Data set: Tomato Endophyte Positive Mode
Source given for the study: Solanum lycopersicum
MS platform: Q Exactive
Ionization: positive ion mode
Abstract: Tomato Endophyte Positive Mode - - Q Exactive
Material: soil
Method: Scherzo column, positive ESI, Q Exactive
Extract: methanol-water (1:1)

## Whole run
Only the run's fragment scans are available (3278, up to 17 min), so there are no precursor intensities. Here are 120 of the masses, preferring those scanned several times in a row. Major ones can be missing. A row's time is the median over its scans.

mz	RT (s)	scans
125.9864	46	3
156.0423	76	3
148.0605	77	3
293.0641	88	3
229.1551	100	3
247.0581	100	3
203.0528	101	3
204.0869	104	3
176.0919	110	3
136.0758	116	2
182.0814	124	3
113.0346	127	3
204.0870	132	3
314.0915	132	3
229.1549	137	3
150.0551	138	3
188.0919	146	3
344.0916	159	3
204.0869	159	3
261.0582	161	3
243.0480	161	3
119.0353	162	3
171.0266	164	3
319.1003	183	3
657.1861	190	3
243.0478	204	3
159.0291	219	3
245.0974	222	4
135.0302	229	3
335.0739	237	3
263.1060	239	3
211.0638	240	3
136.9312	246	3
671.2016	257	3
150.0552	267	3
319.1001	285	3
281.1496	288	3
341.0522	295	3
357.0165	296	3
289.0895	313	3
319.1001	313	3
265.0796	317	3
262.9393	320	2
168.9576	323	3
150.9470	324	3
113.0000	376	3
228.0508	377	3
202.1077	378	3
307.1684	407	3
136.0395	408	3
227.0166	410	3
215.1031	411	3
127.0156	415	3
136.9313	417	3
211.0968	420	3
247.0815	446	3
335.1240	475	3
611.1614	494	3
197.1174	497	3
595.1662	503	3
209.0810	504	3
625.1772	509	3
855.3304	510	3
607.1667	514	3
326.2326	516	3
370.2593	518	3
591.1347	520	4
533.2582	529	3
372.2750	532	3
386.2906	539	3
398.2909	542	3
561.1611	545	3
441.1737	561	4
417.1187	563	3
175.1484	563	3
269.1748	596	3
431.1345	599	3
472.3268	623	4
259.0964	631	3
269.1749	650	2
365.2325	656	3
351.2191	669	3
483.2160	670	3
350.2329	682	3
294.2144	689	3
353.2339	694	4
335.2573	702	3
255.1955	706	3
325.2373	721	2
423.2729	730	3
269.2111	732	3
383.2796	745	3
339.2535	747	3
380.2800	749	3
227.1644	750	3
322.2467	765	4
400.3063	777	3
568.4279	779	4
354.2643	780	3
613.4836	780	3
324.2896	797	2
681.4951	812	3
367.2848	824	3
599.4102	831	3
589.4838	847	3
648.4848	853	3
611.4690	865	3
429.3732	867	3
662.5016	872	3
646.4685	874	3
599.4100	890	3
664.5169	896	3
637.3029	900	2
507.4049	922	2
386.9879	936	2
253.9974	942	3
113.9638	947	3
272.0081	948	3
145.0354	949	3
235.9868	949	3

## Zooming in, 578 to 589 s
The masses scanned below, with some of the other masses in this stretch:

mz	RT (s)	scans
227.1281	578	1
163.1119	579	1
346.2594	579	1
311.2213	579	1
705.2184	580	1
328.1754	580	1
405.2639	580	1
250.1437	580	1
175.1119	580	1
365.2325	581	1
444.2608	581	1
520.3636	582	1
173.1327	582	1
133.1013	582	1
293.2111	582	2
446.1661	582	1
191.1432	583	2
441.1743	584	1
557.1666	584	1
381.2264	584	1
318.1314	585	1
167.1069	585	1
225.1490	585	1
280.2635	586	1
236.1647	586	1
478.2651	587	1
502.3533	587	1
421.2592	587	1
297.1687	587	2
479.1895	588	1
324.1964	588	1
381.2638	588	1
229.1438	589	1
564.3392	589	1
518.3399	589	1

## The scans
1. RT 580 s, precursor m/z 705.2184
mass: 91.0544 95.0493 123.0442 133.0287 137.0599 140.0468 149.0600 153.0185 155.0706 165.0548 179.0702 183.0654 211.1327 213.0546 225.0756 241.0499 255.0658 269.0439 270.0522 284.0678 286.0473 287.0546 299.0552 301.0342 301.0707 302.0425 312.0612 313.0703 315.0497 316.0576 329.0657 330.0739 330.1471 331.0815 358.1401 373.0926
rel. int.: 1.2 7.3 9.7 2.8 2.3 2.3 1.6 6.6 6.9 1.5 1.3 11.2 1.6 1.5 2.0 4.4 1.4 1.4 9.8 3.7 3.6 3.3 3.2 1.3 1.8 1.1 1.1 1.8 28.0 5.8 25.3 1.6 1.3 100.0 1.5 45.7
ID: Ranked ion formulas (unconfirmed): C37H37O14+ 0.66; C25H41N2O21+ 0.08. Top candidate: [M+H]+ of C37H36O14. Under C37H37O14+: assigned product ions: 373.0926 C19H17O8+, 331.0815 C17H15O7+, 329.0657 C17H13O7+, 315.0497 C16H11O7+, 241.0499 C14H9O4+, 183.0654 C9H11O4+, 155.0706 C8H11O3+, 153.0185 C7H5O4+, 123.0442 C7H7O2+, 95.0493 C6H7O+. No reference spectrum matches.

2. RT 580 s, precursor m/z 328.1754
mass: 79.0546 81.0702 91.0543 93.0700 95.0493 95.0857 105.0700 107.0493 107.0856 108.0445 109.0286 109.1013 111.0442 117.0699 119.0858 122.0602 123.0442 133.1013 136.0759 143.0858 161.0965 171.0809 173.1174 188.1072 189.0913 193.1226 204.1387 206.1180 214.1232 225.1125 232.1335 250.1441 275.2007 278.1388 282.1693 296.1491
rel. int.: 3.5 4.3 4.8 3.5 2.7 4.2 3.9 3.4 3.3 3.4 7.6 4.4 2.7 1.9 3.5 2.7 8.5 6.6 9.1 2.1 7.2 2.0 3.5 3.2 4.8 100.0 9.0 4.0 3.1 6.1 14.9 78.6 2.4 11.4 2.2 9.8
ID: Ion C16H26NO6+, likely [M+H]+ of C16H25NO6; structure open. Confidence 0.94.
Peak assignments: 81.0702: C6H9+ | 91.0543: C7H7+ | 95.0857: C7H11+ | 109.0286: C6H5O2+ | 109.1013: C8H13+ | 123.0442: C7H7O2+ | 133.1013: C10H13+ (C6H13NO6 lost) | 136.0759: C8H10NO+ (C8H16O5 lost) | 161.0965: C11H13O+ (C5H13NO5 lost) | 193.1226: C12H17O2+ (C4H9NO4 lost) | 204.1387: C13H18NO+ (C3H8O5 lost) | 206.1180: C12H16NO2+ (C4H10O4 lost) | 225.1125: C12H17O4+ (C4H9NO2 lost) | 232.1335: C14H18NO2+ | 250.1441: C14H20NO3+ (C2H6O3 lost) | 278.1388: C15H20NO4+ | 296.1491: C15H22NO5+ (CH4O lost)

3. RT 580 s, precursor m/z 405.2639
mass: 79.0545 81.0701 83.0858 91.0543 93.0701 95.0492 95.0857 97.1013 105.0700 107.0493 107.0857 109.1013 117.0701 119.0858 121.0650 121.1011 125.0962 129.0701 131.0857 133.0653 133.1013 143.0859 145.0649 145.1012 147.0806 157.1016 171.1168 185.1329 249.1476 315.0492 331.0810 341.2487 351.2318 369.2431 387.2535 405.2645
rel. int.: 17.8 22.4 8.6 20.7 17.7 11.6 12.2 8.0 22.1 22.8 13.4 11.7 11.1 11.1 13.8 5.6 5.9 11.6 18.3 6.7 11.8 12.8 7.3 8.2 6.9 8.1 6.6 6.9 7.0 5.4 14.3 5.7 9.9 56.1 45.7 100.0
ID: Ion formula C24H37O5+; adduct and structure open. Confidence 0.99.
Peak assignments: 79.0545: C6H7+ | 81.0701: C6H9+ | 83.0858: C6H11+ | 91.0543: C7H7+ | 93.0701: C7H9+ | 95.0492: C6H7O+ | 95.0857: C7H11+ | 97.1013: C7H13+ | 105.0700: C8H9+ | 107.0493: C7H7O+ | 107.0857: C8H11+ | 109.1013: C8H13+ | 117.0701: C9H9+ | 119.0858: C9H11+ | 121.0650: C8H9O+ | 121.1011: C9H13+ | 125.0962: C8H13O+ | 129.0701: C10H9+ | 131.0857: C10H11+ | 133.0653: C9H9O+ | 133.1013: C10H13+ | 143.0859: C11H11+ | 145.0649: C10H9O+ | 145.1012: C11H13+ | 147.0806: C10H11O+ | 157.1016: C12H13+ | 171.1168: C13H15+ | 185.1329: C14H17+ | 341.2487: C23H33O2+ (CH2O2 + H2O lost) | 351.2318: C24H31O2+ (3 H2O lost) | 369.2431: C24H33O3+ (2 H2O lost) | 387.2535: C24H35O4+ (H2O lost) | 405.2645: C24H37O5+ (precursor)

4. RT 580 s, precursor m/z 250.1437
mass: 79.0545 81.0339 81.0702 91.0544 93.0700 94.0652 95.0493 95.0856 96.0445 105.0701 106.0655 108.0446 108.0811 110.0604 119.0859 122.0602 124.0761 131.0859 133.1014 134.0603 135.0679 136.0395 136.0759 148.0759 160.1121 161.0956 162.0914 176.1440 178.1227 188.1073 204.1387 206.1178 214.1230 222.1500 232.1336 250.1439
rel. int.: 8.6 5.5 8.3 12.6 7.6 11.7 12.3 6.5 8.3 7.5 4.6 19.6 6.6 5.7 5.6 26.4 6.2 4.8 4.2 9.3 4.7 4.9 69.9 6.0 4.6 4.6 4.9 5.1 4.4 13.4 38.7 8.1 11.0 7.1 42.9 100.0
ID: Ion formula C14H20NO3+; adduct and structure open. Confidence 0.99.
Peak assignments: 79.0545: C6H7+ (C8H13NO3 lost) | 81.0339: C5H5O+ (C9H15NO2 lost) | 81.0702: C6H9+ (C8H11NO3 lost) | 91.0544: C7H7+ (C7H13NO3 lost) | 93.0700: C7H9+ (C7H11NO3 lost) | 94.0652: C6H8N+ (C8H12O3 lost) | 95.0493: C6H7O+ (C8H13NO2 lost) | 95.0856: C7H11+ (C7H9NO3 lost) | 96.0445: C5H6NO+ (C9H14O2 lost) | 105.0701: C8H9+ (C6H11NO3 lost) | 106.0655: C7H8N+ (C7H12O3 lost) | 108.0446: C6H6NO+ (C8H14O2 lost) | 108.0811: C7H10N+ (C7H10O3 lost) | 110.0604: C6H8NO+ (C8H12O2 lost) | 119.0859: C9H11+ (C5H9NO3 lost) | 122.0602: C7H8NO+ (C7H12O2 lost) | 124.0761: C7H10NO+ (C7H10O2 lost) | 131.0859: C10H11+ (C4H9NO3 lost) | 133.1014: C10H13+ (C4H7NO3 lost) | 134.0603: C8H8NO+ (C6H12O2 lost) | 136.0395: C7H6NO2+ (C7H14O lost) | 136.0759: C8H10NO+ (C6H10O2 lost) | 148.0759: C9H10NO+ (C5H10O2 lost) | 160.1121: C11H14N+ (C3H6O3 lost) | 161.0956: C11H13O+ (C3H7NO2 lost) | 162.0914: C10H12NO+ (C4H8O2 lost) | 176.1440: C12H18N+ (C2H2O3 lost) | 178.1227: C11H16NO+ (C3H4O2 lost) | 188.1073: C12H14NO+ (C2H6O2 lost) | 204.1387: C13H18NO+ (CH2O2 lost) | 206.1178: C12H16NO2+ (C2H4O lost) | 214.1230: C14H16NO+ (2 H2O lost) | 222.1500: C13H20NO2+ (CO lost) | 232.1336: C14H18NO2+ (H2O lost) | 250.1439: C14H20NO3+ (precursor)

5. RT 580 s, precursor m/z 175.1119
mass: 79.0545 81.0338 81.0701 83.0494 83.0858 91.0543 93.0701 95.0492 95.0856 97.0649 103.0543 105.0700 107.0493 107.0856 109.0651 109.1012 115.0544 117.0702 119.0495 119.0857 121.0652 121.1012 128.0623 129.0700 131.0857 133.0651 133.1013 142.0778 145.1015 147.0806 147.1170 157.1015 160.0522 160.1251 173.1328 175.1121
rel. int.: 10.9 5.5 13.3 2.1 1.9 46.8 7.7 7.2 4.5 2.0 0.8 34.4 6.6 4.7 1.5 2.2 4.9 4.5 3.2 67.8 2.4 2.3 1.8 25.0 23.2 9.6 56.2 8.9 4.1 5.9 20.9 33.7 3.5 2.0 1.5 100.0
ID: Ion formula C12H15O+; adduct and structure open. May be an in-source fragment. Confidence 1.00.
Peak assignments: 79.0545: C6H7+ (C6H8O lost) | 81.0338: C5H5O+ (C7H10 lost) | 81.0701: C6H9+ (C6H6O lost) | 91.0543: C7H7+ (C5H8O lost) | 93.0701: C7H9+ (C5H6O lost) | 95.0492: C6H7O+ (C6H8 lost) | 95.0856: C7H11+ (C5H4O lost) | 105.0700: C8H9+ (C4H6O lost) | 107.0493: C7H7O+ (C5H8 lost) | 107.0856: C8H11+ (C4H4O lost) | 115.0544: C9H7+ (C3H8O lost) | 117.0702: C9H9+ (C3H6O lost) | 119.0495: C8H7O+ (C4H8 lost) | 119.0857: C9H11+ (C3H4O lost) | 129.0700: C10H9+ (C2H6O lost) | 131.0857: C10H11+ (C2H4O lost) | 133.0651: C9H9O+ (C3H6 lost) | 133.1013: C10H13+ (C2H2O lost) | 142.0778: C11H10+• | 145.1015: C11H13+ (CH2O lost) | 147.0806: C10H11O+ (C2H4 lost) | 147.1170: C11H15+ (CO lost) | 157.1015: C12H13+ (H2O lost) | 175.1121: C12H15O+ (precursor)

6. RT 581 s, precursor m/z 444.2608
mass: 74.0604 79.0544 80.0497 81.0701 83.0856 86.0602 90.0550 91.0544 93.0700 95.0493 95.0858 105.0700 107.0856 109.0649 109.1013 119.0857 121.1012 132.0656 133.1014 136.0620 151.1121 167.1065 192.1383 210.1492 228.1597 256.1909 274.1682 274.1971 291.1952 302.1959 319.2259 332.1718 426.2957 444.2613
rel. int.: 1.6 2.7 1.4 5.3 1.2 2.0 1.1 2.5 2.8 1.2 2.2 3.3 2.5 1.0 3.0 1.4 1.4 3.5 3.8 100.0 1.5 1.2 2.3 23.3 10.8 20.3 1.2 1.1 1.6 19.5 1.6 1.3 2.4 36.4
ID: By mass alone: 136.0620 C5H6N5+, 81.0701 C6H9+. Often a marker: 136.0620 (protonated adenine); isomers are possible. Ranked ion formulas (unconfirmed): C23H34N5O4+ 0.11. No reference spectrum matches.

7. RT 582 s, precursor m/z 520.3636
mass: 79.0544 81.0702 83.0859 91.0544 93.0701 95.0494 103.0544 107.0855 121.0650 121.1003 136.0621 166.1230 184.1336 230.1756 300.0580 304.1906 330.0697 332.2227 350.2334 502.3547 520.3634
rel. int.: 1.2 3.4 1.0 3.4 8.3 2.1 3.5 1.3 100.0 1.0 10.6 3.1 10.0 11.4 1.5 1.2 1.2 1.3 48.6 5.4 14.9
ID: Tentative composition C30H50NO6+. Confidence 0.88.
Peak assignments: 93.0701: C7H9+ | 121.0650: C8H9O+ | 184.1336: C10H18NO2+ | 230.1756: C12H24NO3+ | 350.2334: C20H32NO4+ (C10H18O2 lost) | 502.3547: C30H48NO5+ (H2O lost) | 520.3634: C30H50NO6+ (precursor)

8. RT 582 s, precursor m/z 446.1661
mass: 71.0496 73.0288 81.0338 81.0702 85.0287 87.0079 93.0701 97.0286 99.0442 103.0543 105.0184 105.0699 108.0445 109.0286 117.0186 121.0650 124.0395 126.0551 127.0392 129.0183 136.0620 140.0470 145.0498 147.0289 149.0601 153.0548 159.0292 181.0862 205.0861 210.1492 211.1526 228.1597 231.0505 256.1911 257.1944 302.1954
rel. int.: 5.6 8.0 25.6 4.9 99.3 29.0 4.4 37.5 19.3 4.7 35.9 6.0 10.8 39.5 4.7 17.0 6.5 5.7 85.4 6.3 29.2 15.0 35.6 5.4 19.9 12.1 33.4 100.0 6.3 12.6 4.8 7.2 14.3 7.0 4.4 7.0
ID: Ion C19H28NO11+, likely [M+NH4]+ of C19H24O11; structure open. Confidence 0.98. Likely class: Organooxygen compounds.
Peak assignments: 71.0496: C4H7O+ | 73.0288: C3H5O2+ | 81.0338: C5H5O+ | 81.0702: C6H9+ | 85.0287: C4H5O2+ | 87.0079: C3H3O3+ | 93.0701: C7H9+ | 97.0286: C5H5O2+ | 99.0442: C5H7O2+ | 103.0543: C8H7+ | 105.0184: C3H5O4+ | 105.0699: C8H9+ | 109.0286: C6H5O2+ | 117.0186: C4H5O4+ | 121.0650: C8H9O+ | 127.0392: C6H7O3+ | 129.0183: C5H5O4+ | 140.0470: C7H8O3+• | 145.0498: C6H9O4+ | 147.0289: C5H7O5+ | 149.0601: C9H9O2+ | 153.0548: C8H9O3+ | 159.0292: C6H7O5+ | 181.0862: C10H13O3+ | 205.0861: C12H13O3+ | 210.1492: C12H20NO2+ | 228.1597: C12H22NO3+ | 231.0505: C9H11O7+
Candidates for C19H24O11 [M+NH4]+, with the chance of each: 11% C=CCc1cc(OC)c(O)c(OC2OC(COC(=O)CC(=O)O)C(O)C(O)C2O)c1 (in silico) | 89% something else

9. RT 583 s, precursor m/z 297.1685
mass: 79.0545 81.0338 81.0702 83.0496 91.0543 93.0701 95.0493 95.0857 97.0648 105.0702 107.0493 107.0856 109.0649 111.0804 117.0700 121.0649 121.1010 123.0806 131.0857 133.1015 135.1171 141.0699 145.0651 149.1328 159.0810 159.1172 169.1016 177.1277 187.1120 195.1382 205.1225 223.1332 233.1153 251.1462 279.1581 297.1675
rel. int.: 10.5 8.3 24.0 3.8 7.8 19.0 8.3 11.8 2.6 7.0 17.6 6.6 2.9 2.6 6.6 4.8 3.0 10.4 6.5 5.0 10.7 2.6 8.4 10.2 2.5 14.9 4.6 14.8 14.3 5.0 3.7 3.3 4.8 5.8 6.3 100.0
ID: Precursor loses H2O to 279.1581. By mass alone: 169.1016 C13H13+, 159.1172 C12H15+, 149.1328 C11H17+, 141.0699 C11H9+, 135.1171 C10H15+, 133.1015 C10H13+, 131.0857 C10H11+, 123.0806 C8H11O+, 121.1010 C9H13+, 121.0649 C8H9O+, 117.0700 C9H9+, 111.0804 C7H11O+, 109.0649 C7H9O+, 107.0856 C8H11+, 107.0493 C7H7O+, 105.0702 C8H9+, 97.0648 C6H9O+, 95.0857 C7H11+, 95.0493 C6H7O+, 93.0701 C7H9+, 91.0543 C7H7+, 83.0496 C5H7O+, 81.0702 C6H9+, 81.0338 C5H5O+, 79.0545 C6H7+. Often a marker: 91.0543 (benzyl or tropylium); isomers are possible. Ranked ion formulas (unconfirmed): C14H26NaO5+ 0.18. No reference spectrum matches. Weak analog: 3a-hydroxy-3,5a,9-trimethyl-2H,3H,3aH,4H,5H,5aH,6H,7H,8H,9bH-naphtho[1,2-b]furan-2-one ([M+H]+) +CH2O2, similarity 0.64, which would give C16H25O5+.

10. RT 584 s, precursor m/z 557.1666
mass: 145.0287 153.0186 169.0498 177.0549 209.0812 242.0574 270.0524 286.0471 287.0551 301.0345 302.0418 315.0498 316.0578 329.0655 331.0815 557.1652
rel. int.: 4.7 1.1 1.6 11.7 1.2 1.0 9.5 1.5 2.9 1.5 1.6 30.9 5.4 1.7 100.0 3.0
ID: Ranked ion formulas (unconfirmed): C28H29O12+ 0.86. Top candidate: [M+H]+ of C28H28O12. Under C28H29O12+: assigned ions: 331.0815 C17H15O7+, 315.0498 C16H11O7+, 177.0549 C10H9O3+, 145.0287 C9H5O2+. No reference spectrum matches.

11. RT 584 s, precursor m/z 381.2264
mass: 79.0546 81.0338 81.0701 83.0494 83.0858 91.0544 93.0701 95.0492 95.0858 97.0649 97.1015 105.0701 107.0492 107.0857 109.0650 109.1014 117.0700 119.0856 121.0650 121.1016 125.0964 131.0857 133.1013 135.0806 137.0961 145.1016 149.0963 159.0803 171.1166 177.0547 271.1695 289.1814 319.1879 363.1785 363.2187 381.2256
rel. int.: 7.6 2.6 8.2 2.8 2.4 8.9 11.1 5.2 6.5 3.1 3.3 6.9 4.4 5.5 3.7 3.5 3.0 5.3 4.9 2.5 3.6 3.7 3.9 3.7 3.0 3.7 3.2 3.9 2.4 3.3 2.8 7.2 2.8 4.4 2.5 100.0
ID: Best formula C21H32O6 as [M+H]+; not identified further.
Peak assignments: 79.0546: C6H7+ | 81.0338: C5H5O+ | 81.0701: C6H9+ | 83.0494: C5H7O+ | 83.0858: C6H11+ | 91.0544: C7H7+ | 93.0701: C7H9+ | 95.0492: C6H7O+ | 95.0858: C7H11+ | 97.0649: C6H9O+ | 97.1015: C7H13+ | 105.0701: C8H9+ | 107.0492: C7H7O+ | 107.0857: C8H11+ | 109.0650: C7H9O+ | 109.1014: C8H13+ | 117.0700: C9H9+ | 119.0856: C9H11+ | 121.0650: C8H9O+ | 121.1016: C9H13+ | 125.0964: C8H13O+ | 131.0857: C10H11+ | 133.1013: C10H13+ | 135.0806: C9H11O+ | 137.0961: C9H13O+ | 145.1016: C11H13+ | 149.0963: C10H13O+ | 159.0803: C11H11O+ | 171.1166: C13H15+ | 177.0547: C10H9O3+ | 271.1695: C18H23O2+ | 289.1814: C18H25O3+ (C3H8O3 lost) | 363.2187: C21H31O5+ (H2O lost) | 381.2256: C21H33O6+ (precursor)

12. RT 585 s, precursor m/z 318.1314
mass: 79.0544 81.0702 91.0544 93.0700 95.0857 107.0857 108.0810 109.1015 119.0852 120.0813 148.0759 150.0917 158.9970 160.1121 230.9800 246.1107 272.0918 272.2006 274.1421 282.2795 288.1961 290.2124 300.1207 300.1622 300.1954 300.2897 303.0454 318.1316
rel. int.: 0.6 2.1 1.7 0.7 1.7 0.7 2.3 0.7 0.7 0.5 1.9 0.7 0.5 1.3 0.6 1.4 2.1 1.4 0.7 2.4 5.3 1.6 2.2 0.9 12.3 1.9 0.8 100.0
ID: Tentative composition C15H21NNaO5+.

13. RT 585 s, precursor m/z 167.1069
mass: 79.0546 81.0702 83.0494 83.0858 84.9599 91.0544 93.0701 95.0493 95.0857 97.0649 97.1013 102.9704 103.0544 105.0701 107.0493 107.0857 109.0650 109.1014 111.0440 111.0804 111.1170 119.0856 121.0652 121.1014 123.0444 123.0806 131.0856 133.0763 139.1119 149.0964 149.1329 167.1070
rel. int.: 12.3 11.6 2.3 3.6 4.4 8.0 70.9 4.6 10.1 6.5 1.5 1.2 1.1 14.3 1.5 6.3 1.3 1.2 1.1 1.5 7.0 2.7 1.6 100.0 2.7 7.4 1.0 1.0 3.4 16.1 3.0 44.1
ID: Level 3: related to FA 9:2, with +C (+12.0000 Da). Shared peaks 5, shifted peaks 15. That gives C10H14O2 ([M+H]+). The formula is firmer than the structure.
Peak assignments: 79.0546: C6H7+ (C4H8O2 lost) | 81.0702: C6H9+ (C4H6O2 lost) | 83.0494: C5H7O+ (C5H8O lost) | 83.0858: C6H11+ (C4H4O2 lost) | 91.0544: C7H7+ (C3H8O2 lost) | 93.0701: C7H9+ (C3H6O2 lost) | 95.0493: C6H7O+ (C4H8O lost) | 95.0857: C7H11+ (C3H4O2 lost) | 97.0649: C6H9O+ (C4H6O lost) | 103.0544: C8H7+ | 105.0701: C8H9+ (C2H6O2 lost) | 107.0493: C7H7O+ (C3H8O lost) | 107.0857: C8H11+ (C2H4O2 lost) | 109.0650: C7H9O+ (C3H6O lost) | 109.1014: C8H13+ (C2H2O2 lost) | 111.0440: C6H7O2+ (C4H8 lost) | 111.0804: C7H11O+ (C3H4O lost) | 119.0856: C9H11+ (CH4O2 lost) | 121.0652: C8H9O+ (C2H6O lost) | 121.1014: C9H13+ (CH2O2 lost) | 123.0806: C8H11O+ (C2H4O lost) | 131.0856: C10H11+ (2 H2O lost) | 149.0964: C10H13O+ (H2O lost) | 167.1070: C10H15O2+ (precursor)

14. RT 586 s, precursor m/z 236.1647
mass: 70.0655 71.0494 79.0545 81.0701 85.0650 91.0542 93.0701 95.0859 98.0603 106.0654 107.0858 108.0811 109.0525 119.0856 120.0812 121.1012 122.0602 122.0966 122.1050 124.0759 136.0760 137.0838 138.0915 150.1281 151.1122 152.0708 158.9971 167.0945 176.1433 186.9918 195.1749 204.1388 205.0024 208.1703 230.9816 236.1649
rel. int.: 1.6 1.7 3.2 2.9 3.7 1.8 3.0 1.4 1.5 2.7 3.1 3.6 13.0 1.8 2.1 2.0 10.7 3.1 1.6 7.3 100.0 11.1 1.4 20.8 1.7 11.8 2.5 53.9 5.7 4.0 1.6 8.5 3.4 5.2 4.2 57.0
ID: Ion formula C14H22NO2+; adduct and structure open. Confidence 0.99.
Peak assignments: 109.0525: C6H7NO+• | 122.0602: C7H8NO+ (C7H14O lost) | 124.0759: C7H10NO+ (C7H12O lost) | 136.0760: C8H10NO+ (C6H12O lost) | 137.0838: C8H11NO+• | 150.1281: C10H16N+ (C4H6O2 lost) | 152.0708: C8H10NO2+ (C6H12 lost) | 167.0945: C9H13NO2+• | 176.1433: C12H18N+ (C2H4O2 lost) | 204.1388: C13H18NO+ (CH4O lost) | 208.1703: C13H22NO+ (CO lost) | 236.1649: C14H22NO2+ (precursor)

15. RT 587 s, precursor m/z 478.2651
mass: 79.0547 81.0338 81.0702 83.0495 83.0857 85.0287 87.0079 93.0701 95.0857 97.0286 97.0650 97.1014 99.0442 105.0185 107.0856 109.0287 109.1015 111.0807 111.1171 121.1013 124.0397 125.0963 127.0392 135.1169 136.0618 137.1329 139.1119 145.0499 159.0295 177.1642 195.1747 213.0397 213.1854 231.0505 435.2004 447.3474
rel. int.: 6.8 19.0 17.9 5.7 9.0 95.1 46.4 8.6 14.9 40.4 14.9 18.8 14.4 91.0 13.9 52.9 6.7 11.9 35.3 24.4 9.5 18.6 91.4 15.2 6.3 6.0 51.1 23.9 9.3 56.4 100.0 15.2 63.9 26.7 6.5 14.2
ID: Ion C22H40NO10+, likely [M+NH4]+ of C22H36O10; structure open. Confidence 0.96.
Peak assignments: 79.0547: C6H7+ | 81.0338: C5H5O+ | 81.0702: C6H9+ | 83.0495: C5H7O+ | 83.0857: C6H11+ | 85.0287: C4H5O2+ | 87.0079: C3H3O3+ | 93.0701: C7H9+ | 95.0857: C7H11+ | 97.0286: C5H5O2+ | 97.0650: C6H9O+ | 97.1014: C7H13+ | 99.0442: C5H7O2+ | 105.0185: C3H5O4+ | 107.0856: C8H11+ | 109.0287: C6H5O2+ | 109.1015: C8H13+ | 111.0807: C7H11O+ | 111.1171: C8H15+ | 121.1013: C9H13+ | 125.0963: C8H13O+ | 127.0392: C6H7O3+ | 135.1169: C10H15+ | 137.1329: C10H17+ | 139.1119: C9H15O+ | 145.0499: C6H9O4+ | 159.0295: C6H7O5+ | 177.1642: C13H21+ | 195.1747: C13H23O+ | 213.0397: C9H9O6+ | 213.1854: C13H25O2+ | 231.0505: C9H11O7+

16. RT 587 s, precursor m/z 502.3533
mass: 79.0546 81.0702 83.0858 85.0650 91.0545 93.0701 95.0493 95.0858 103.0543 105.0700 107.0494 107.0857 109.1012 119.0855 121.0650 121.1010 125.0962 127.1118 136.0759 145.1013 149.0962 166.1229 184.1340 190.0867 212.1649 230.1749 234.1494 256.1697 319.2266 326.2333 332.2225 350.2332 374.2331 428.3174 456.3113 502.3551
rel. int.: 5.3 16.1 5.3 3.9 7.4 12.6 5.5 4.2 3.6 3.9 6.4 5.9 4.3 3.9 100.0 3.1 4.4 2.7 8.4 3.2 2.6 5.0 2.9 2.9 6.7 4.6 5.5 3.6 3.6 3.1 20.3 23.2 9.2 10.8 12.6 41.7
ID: Ion formula C30H48NO5+; adduct and structure open. Confidence 0.99.
Peak assignments: 79.0546: C6H7+ | 81.0702: C6H9+ | 83.0858: C6H11+ | 91.0545: C7H7+ | 93.0701: C7H9+ | 95.0493: C6H7O+ | 95.0858: C7H11+ | 107.0494: C7H7O+ | 107.0857: C8H11+ | 109.1012: C8H13+ | 121.0650: C8H9O+ | 125.0962: C8H13O+ | 136.0759: C8H10NO+ | 166.1229: C10H16NO+ | 212.1649: C12H22NO2+ | 230.1749: C12H24NO3+ | 234.1494: C14H20NO2+ | 332.2225: C20H30NO3+ (C10H18O2 lost) | 350.2332: C20H32NO4+ (C10H16O lost) | 374.2331: C22H32NO4+ (C8H16O lost) | 428.3174: C27H42NO3+ (C3H6O2 lost) | 456.3113: C28H42NO4+ (C2H6O lost) | 502.3551: C30H48NO5+ (precursor)

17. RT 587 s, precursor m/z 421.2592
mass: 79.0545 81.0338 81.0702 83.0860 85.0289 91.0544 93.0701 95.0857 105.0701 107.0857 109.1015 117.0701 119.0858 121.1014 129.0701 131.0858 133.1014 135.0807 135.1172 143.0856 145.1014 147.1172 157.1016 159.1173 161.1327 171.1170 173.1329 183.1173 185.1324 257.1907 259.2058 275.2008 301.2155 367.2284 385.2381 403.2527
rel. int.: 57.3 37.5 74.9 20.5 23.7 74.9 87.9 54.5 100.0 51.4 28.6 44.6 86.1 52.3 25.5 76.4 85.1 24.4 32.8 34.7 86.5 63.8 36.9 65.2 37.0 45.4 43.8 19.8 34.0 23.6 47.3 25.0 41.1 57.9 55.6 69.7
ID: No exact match. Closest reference: Bufalin, CC12CCC(O)CC1CCC1C2CCC2(C)C(c3ccc(=O)oc3)CCC12O ([M+H]+ 387.2530), shifted by +34.0055 (+H2O2). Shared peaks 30, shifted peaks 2. That gives C24H36O6 ([M+H]+). Reads as two hydroxyls across a double bond. The scaffold is a hypothesis.
Peak assignments: 79.0545: C6H7+ | 81.0702: C6H9+ | 83.0860: C6H11+ | 91.0544: C7H7+ | 93.0701: C7H9+ | 95.0857: C7H11+ | 105.0701: C8H9+ | 107.0857: C8H11+ | 109.1015: C8H13+ | 117.0701: C9H9+ | 119.0858: C9H11+ | 121.1014: C9H13+ | 129.0701: C10H9+ | 131.0858: C10H11+ | 133.1014: C10H13+ | 135.1172: C10H15+ | 143.0856: C11H11+ | 145.1014: C11H13+ | 147.1172: C11H15+ | 157.1016: C12H13+ | 159.1173: C12H15+ | 161.1327: C12H17+ | 171.1170: C13H15+ | 173.1329: C13H17+ | 183.1173: C14H15+ | 185.1324: C14H17+ | 385.2381: C24H33O4+ (2 H2O lost)

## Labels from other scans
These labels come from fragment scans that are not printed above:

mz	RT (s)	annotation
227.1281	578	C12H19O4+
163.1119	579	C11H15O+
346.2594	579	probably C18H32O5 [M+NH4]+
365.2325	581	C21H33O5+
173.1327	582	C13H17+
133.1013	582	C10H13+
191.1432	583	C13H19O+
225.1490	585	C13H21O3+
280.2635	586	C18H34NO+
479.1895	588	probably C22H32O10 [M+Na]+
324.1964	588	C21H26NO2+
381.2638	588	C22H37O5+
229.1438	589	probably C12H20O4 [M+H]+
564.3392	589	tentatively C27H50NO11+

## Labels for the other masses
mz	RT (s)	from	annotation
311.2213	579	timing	probably [M+H-H2O]+ of the molecule that gives 346.2594 (C18H32O5)
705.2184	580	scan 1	not assigned
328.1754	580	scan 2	probably C16H25NO6 [M+H]+
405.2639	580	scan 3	C24H37O5+
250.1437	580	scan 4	C14H20NO3+
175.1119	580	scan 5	C12H15O+
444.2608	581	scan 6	not assigned
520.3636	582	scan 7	tentatively C30H50NO6+
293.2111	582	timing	probably [M+H-2H2O]+ of the molecule that gives 346.2594 (C18H32O5)
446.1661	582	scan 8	probably C19H24O11 [M+NH4]+
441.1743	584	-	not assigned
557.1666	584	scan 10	not assigned
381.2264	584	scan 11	probably C21H32O6 [M+H]+
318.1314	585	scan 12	tentatively C15H21NNaO5+
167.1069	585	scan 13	probably C10H14O2 [M+H]+
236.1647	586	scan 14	C14H22NO2+
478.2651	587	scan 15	probably C22H36O10 [M+NH4]+
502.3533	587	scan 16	C30H48NO5+
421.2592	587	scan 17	probably C24H36O6 [M+H]+
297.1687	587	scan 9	not assigned
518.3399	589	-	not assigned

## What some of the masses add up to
- At 579 s, 3 masses probably come from one molecule, C18H32O5: 346.2594 [M+NH4]+, 311.2213 [M+H-H2O]+ and 293.2111 [M+H-2H2O]+.